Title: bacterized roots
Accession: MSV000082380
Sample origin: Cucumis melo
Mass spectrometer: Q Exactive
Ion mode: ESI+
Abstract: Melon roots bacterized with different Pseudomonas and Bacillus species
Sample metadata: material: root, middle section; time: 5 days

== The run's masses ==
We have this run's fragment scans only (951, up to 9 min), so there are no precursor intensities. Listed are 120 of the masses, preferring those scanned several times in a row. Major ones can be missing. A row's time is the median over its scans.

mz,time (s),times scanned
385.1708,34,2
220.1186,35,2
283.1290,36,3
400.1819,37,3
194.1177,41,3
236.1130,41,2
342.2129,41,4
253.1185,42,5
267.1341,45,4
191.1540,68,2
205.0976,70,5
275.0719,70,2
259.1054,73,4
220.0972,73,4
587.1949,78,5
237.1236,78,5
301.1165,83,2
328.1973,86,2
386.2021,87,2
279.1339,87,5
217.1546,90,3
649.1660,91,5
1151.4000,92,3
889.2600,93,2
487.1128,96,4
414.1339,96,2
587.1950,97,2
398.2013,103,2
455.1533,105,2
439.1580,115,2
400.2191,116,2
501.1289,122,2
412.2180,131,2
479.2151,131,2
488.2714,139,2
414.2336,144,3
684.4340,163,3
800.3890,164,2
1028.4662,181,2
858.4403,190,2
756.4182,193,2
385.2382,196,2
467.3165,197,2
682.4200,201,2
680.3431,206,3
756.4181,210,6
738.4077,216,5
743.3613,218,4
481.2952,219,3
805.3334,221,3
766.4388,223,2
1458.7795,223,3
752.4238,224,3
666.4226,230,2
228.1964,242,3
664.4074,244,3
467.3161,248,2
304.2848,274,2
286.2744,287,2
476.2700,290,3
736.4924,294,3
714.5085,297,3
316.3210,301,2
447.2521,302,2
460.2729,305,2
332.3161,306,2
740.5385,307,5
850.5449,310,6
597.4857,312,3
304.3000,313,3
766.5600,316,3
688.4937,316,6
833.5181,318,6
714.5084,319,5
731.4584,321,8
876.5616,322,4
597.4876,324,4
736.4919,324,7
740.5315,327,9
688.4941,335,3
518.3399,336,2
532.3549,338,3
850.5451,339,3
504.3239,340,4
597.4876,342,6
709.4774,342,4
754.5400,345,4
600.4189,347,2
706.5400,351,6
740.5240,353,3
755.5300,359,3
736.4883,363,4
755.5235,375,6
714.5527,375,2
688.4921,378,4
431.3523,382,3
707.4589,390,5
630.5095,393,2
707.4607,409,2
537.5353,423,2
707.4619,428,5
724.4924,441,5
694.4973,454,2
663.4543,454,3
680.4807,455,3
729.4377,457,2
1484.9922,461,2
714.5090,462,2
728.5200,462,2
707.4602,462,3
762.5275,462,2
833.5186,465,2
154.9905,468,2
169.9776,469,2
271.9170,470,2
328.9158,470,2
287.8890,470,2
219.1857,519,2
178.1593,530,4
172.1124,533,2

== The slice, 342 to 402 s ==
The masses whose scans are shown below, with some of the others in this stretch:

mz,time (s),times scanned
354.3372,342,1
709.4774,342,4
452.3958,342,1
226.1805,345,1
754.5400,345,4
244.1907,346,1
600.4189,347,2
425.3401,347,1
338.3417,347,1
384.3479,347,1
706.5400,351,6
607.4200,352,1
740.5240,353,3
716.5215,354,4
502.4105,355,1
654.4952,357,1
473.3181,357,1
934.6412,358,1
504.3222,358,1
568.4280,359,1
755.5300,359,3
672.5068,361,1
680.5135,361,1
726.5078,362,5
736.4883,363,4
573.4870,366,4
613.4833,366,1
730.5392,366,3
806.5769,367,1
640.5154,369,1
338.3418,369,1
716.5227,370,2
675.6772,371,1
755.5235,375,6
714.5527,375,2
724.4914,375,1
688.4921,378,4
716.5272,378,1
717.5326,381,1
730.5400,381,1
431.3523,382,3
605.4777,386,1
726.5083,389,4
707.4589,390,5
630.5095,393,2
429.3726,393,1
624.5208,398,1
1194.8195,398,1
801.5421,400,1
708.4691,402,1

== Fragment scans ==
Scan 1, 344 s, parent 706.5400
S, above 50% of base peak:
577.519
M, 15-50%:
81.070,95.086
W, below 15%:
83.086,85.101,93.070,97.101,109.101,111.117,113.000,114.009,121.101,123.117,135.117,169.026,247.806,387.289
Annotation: Peaks explained: 577.519 C37H69O4+, 95.086 C7H11+, 83.086 C6H11+, 81.070 C6H9+. Ion C38H77NO8P+, likely [M+NH4]+ of C38H73O8P; structure open. Confidence 0.76.

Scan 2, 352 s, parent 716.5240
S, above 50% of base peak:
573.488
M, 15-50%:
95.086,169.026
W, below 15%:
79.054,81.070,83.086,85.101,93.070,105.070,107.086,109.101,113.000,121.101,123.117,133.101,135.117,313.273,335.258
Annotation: Ion C39H75NO8P+, likely [M+NH4]+ of C39H71O8P; structure open. Confidence 0.98.

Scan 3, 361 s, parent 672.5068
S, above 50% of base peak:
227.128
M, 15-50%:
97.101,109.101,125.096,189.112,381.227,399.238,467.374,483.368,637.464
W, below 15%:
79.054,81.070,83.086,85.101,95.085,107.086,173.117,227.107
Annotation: Tentative composition C37H70NO9+.

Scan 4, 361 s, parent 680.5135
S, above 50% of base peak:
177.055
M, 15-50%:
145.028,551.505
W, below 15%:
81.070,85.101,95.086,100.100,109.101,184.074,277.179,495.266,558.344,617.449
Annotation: Tentatively COc1cc(C=CC(=O)OCCCCCCCCCCCCCCCCCCCCCCCCCC(=O)OCC(O)CO)ccc1O or a related isomer (C39H66O8, [M+NH4]+). A better scan would help confirm this. Confidence 0.51.

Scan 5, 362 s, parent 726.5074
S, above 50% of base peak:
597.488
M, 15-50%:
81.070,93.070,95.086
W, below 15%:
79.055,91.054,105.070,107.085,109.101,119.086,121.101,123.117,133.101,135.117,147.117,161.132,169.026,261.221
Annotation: Tentatively CCC=CCC=CCC=CCCCCCCCC(=O)OC(COC(=O)CCCCCCCC=CCC=CCCCCC)COP(=O)(O)OC or a related isomer (C40H69O8P, [M+NH4]+). Confidence 0.66.

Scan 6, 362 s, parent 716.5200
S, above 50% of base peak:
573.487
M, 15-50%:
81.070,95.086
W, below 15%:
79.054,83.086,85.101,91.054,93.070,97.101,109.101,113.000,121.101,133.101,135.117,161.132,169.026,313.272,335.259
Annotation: Assigned product ions: 573.487 C37H65O4+, 95.086 C7H11+, 81.070 C6H9+. Ion C39H75NO8P+, likely [M+NH4]+ of C39H71O8P; structure open. Confidence 0.98.

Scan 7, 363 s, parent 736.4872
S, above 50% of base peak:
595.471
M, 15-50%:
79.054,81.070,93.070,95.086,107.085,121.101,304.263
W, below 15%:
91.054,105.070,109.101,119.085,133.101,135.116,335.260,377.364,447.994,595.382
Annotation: Tentatively the lipid PE 34:3 (C39H72NO8P, [M+Na]+). This ion alone may not settle the call. Confidence 0.64.

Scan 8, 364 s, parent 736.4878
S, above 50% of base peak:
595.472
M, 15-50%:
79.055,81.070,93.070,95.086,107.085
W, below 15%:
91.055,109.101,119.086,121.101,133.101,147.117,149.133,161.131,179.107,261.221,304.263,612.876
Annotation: Tentatively the lipid PE 34:3 (C39H72NO8P, [M+Na]+). This ion alone may not settle the call. Confidence 0.64.

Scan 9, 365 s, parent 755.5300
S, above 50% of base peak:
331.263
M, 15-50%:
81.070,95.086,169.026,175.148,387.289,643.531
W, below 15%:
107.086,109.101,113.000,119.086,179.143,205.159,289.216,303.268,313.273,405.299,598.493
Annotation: Small ions: 119.086 C9H11+, 109.101 C8H13+, 107.086 C8H11+, 95.086 C7H11+, 81.070 C6H9+.

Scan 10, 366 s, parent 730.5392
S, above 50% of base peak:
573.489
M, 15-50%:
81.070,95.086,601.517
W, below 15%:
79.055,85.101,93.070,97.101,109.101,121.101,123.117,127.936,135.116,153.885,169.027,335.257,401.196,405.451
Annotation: Tentative composition C40H77NO8P+. Confidence 0.55.

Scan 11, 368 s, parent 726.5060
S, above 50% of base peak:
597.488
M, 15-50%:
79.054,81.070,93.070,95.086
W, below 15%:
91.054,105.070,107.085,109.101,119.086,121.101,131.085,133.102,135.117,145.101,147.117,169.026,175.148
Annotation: Tentatively CCC=CCC=CCC=CCCCCCCCC(=O)OC(COC(=O)CCCCCCCC=CCC=CCCCCC)COP(=O)(O)OC or a related isomer (C40H69O8P, [M+NH4]+). Confidence 0.66. Class: Glycerophospholipids.

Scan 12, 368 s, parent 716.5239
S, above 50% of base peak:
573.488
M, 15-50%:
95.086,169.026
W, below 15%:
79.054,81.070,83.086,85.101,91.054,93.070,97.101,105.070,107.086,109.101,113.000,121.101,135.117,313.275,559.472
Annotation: Ion C39H75NO8P+, likely [M+NH4]+ of C39H71O8P; structure open. Confidence 0.98.

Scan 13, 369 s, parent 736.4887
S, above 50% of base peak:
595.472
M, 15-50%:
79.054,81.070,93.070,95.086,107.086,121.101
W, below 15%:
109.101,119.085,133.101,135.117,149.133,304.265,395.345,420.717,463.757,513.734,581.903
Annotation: Peaks explained: 95.086 C7H11+, 93.070 C7H9+, 81.070 C6H9+, 79.054 C6H7+. Tentatively the lipid PE 36:6 (C41H70NO8P, [M+H]+). Confidence 0.66.

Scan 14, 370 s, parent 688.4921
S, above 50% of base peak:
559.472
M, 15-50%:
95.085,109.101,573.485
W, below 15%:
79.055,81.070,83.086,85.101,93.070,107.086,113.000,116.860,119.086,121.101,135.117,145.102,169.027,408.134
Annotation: Assigned product ions: 559.472 C36H63O4+, 95.085 C7H11+. Tentatively CCC=CCC=CCC=CCCCCCCCCCC(=O)OC(COC(=O)CCCCCCCCCCCC)COP(=O)(O)OC or a related isomer (C37H67O8P, [M+NH4]+). Confidence 0.53. Class: Glycerophospholipids.

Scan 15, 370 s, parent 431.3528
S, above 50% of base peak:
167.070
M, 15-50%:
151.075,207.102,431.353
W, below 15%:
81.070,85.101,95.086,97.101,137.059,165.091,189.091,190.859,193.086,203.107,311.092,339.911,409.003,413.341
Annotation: Tentative composition C28H47O3+. A better scan would help confirm this. Confidence 0.70.

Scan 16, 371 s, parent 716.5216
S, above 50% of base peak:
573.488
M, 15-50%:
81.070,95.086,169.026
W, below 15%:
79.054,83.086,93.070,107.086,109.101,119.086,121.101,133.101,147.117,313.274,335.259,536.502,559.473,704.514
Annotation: Fragments: 573.488 C37H65O4+, 169.026 C4H10O5P+, 95.086 C7H11+, 81.070 C6H9+. Ion C39H75NO8P+, likely [M+NH4]+ of C39H71O8P; structure open. Confidence 0.97.

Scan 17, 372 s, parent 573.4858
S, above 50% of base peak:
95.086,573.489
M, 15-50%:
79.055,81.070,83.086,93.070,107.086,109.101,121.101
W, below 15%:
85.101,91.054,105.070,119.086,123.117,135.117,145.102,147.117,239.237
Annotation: Candidate ion formulas, none certain: C32H65N2O6+, score 0.22. Small ions: 121.101 C9H13+, 109.101 C8H13+, 95.086 C7H11+, 93.070 C7H9+, 81.070 C6H9+.

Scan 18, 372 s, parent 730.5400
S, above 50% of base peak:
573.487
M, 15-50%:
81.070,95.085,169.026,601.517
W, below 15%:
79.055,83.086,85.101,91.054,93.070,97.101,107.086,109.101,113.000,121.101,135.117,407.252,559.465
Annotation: Peaks explained: 573.487 C37H65O4+, 169.026 C4H10O5P+, 95.085 C7H11+. Tentative composition C40H77NO8P+. Confidence 0.55.

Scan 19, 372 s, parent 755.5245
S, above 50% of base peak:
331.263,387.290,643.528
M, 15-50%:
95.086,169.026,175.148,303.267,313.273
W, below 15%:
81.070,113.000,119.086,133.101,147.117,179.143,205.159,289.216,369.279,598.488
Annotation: Small ions: 147.117 C11H15+, 133.101 C10H13+, 119.086 C9H11+, 95.086 C7H11+, 81.070 C6H9+.

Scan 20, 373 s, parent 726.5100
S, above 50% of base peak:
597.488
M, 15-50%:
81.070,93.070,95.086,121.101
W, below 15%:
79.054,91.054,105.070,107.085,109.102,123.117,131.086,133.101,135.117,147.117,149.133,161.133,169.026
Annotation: Tentatively CCC=CCC=CCC=CCCCCCCCC(=O)OC(COC(=O)CCCCCCCC=CCC=CCCCCC)COP(=O)(O)OC or a related isomer (C40H69O8P, [M+NH4]+). Confidence 0.66. Class: Glycerophospholipids.

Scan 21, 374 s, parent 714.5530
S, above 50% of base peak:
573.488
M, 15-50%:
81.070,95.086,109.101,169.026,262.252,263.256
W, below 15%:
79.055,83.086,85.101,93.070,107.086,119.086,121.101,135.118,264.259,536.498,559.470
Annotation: Assigned ions: 573.488 C37H65O4+, 262.252 C18H32N+. Tentatively the lipid HexCer 34:2;O3 (C40H75NO9, [M+H]+). Confidence 0.65.

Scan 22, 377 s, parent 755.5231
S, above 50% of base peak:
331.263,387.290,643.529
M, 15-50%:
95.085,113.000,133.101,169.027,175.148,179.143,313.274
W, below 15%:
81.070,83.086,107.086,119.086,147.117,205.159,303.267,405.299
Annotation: Candidate ion formulas, none certain: C42H76O9P+, score 0.68. The first would be C42H75O9P as [M+H]+. Under C42H76O9P+: assigned ions: 643.529 C41H71O5+, 387.290 C25H39O3+, 331.263 C22H35O2+.

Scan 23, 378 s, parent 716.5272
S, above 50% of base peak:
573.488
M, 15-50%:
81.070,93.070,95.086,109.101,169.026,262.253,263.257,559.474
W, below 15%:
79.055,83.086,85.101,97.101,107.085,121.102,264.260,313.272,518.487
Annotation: Small ions: 121.102 C9H13+, 109.101 C8H13+, 95.086 C7H11+, 93.070 C7H9+, 81.070 C6H9+.

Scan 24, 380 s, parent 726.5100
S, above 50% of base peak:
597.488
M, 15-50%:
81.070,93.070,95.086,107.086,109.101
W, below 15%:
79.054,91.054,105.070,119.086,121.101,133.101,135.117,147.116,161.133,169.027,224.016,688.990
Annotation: Tentatively CCC=CCC=CCC=CCCCCCCCC(=O)OC(COC(=O)CCCCCCCC=CCC=CCCCCC)COP(=O)(O)OC or a related isomer (C40H69O8P, [M+NH4]+). Confidence 0.65. Class: Glycerophospholipids.

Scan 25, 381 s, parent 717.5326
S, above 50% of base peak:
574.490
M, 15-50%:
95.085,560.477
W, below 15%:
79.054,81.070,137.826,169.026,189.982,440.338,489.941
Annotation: Small ions: 95.085 C7H11+, 81.070 C6H9+.

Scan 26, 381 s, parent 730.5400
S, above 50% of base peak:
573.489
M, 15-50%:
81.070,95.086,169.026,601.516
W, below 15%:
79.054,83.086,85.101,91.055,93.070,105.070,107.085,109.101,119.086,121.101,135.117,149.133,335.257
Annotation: Ion C40H77NO8P+, likely [M+NH4]+ of C40H73O8P; structure open. Confidence 0.95.
Possible structures for C40H73O8P [M+NH4]+ (probability):
  CCC=CCC=CCC=CCCCCCCCCCC(=O)OC(COC(=O)CCCCCCCCCCCCCCC)COP(=O)(O)OC (0.10)
  CCC=CCC=CCC=CCCCCCCCC(=O)OC(COC(=O)CCCCCCCCCCCCCCC)COP(=O)(O)OCCC (in silico) (0.05)
  CCC=CCC=CCC=CCCCCCCCC(=O)OC(COC(=O)CCCCCCCCCCCCCCCCC)COP(=O)(O)OC (0.04)
  other (0.81)

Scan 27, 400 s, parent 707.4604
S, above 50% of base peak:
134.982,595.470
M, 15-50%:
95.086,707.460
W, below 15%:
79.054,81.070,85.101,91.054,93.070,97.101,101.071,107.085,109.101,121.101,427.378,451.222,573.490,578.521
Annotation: Ion C38H69NaO8P+, likely [M+Na]+ of C38H69O8P; structure open. Confidence 0.94.

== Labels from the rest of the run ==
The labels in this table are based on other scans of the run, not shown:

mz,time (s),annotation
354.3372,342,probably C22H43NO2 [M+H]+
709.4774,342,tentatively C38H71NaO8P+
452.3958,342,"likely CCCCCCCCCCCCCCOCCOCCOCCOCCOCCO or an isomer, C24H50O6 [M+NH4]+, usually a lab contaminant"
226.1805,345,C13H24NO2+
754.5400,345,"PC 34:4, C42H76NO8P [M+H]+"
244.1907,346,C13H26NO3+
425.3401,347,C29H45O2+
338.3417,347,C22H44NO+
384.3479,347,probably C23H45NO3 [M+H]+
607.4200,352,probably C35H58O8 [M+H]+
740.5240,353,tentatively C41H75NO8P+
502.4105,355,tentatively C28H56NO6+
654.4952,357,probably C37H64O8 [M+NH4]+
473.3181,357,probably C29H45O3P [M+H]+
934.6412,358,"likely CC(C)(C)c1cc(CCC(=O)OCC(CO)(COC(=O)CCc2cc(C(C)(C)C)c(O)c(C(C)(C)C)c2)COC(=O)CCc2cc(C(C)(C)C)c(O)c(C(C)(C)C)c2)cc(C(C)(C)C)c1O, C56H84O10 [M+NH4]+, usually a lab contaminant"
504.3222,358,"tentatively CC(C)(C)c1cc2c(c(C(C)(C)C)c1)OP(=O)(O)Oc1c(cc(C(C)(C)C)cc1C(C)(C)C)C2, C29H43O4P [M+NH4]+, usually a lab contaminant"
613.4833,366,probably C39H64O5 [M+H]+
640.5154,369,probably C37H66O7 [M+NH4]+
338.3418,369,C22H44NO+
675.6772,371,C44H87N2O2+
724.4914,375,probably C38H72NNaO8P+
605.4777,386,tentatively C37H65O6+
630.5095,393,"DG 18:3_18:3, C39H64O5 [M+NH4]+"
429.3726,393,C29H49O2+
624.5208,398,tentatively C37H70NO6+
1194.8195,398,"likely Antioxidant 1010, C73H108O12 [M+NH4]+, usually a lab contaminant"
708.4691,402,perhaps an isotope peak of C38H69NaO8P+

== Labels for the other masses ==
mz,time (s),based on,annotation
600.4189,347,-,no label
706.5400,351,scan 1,probably C38H73O8P [M+NH4]+
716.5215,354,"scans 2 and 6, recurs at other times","probably C39H71O8P [M+NH4]+ (perhaps background, or a peak's tail)"
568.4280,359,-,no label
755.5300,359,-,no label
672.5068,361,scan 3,tentatively C37H70NO9+
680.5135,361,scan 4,"tentatively COc1cc(C=CC(=O)OCCCCCCCCCCCCCCCCCCCCCCCCCC(=O)OCC(O)CO)ccc1O or an isomer, C39H66O8 [M+NH4]+"
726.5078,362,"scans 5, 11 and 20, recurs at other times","tentatively CCC=CCC=CCC=CCCCCCCCC(=O)OC(COC(=O)CCCCCCCC=CCC=CCCCCC)COP(=O)(O)OC or an isomer, C40H69O8P [M+NH4]+ (perhaps background, or a peak's tail)"
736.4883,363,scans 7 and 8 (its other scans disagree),"tentatively PE 34:3, C39H72NO8P [M+Na]+"
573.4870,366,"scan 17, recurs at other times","no label (perhaps background, or a peak's tail)"
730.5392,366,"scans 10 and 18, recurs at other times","tentatively C40H77NO8P+ (perhaps background, or a peak's tail)"
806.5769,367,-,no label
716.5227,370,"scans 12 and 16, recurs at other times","probably C39H71O8P [M+NH4]+ (perhaps background, or a peak's tail)"
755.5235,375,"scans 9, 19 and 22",no label
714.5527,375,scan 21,"tentatively HexCer 34:2;O3, C40H75NO9 [M+H]+"
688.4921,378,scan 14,"tentatively CCC=CCC=CCC=CCCCCCCCCCC(=O)OC(COC(=O)CCCCCCCCCCCC)COP(=O)(O)OC or an isomer, C37H67O8P [M+NH4]+"
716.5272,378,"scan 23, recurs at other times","no label (perhaps background, or a peak's tail)"
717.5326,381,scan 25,no label
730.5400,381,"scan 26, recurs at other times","probably C40H73O8P [M+NH4]+ (perhaps background, or a peak's tail)"
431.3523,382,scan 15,tentatively C28H47O3+
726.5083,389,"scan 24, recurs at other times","tentatively CCC=CCC=CCC=CCCCCCCCC(=O)OC(COC(=O)CCCCCCCC=CCC=CCCCCC)COP(=O)(O)OC or an isomer, C40H69O8P [M+NH4]+ (perhaps background, or a peak's tail)"
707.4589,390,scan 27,probably C38H69O8P [M+Na]+
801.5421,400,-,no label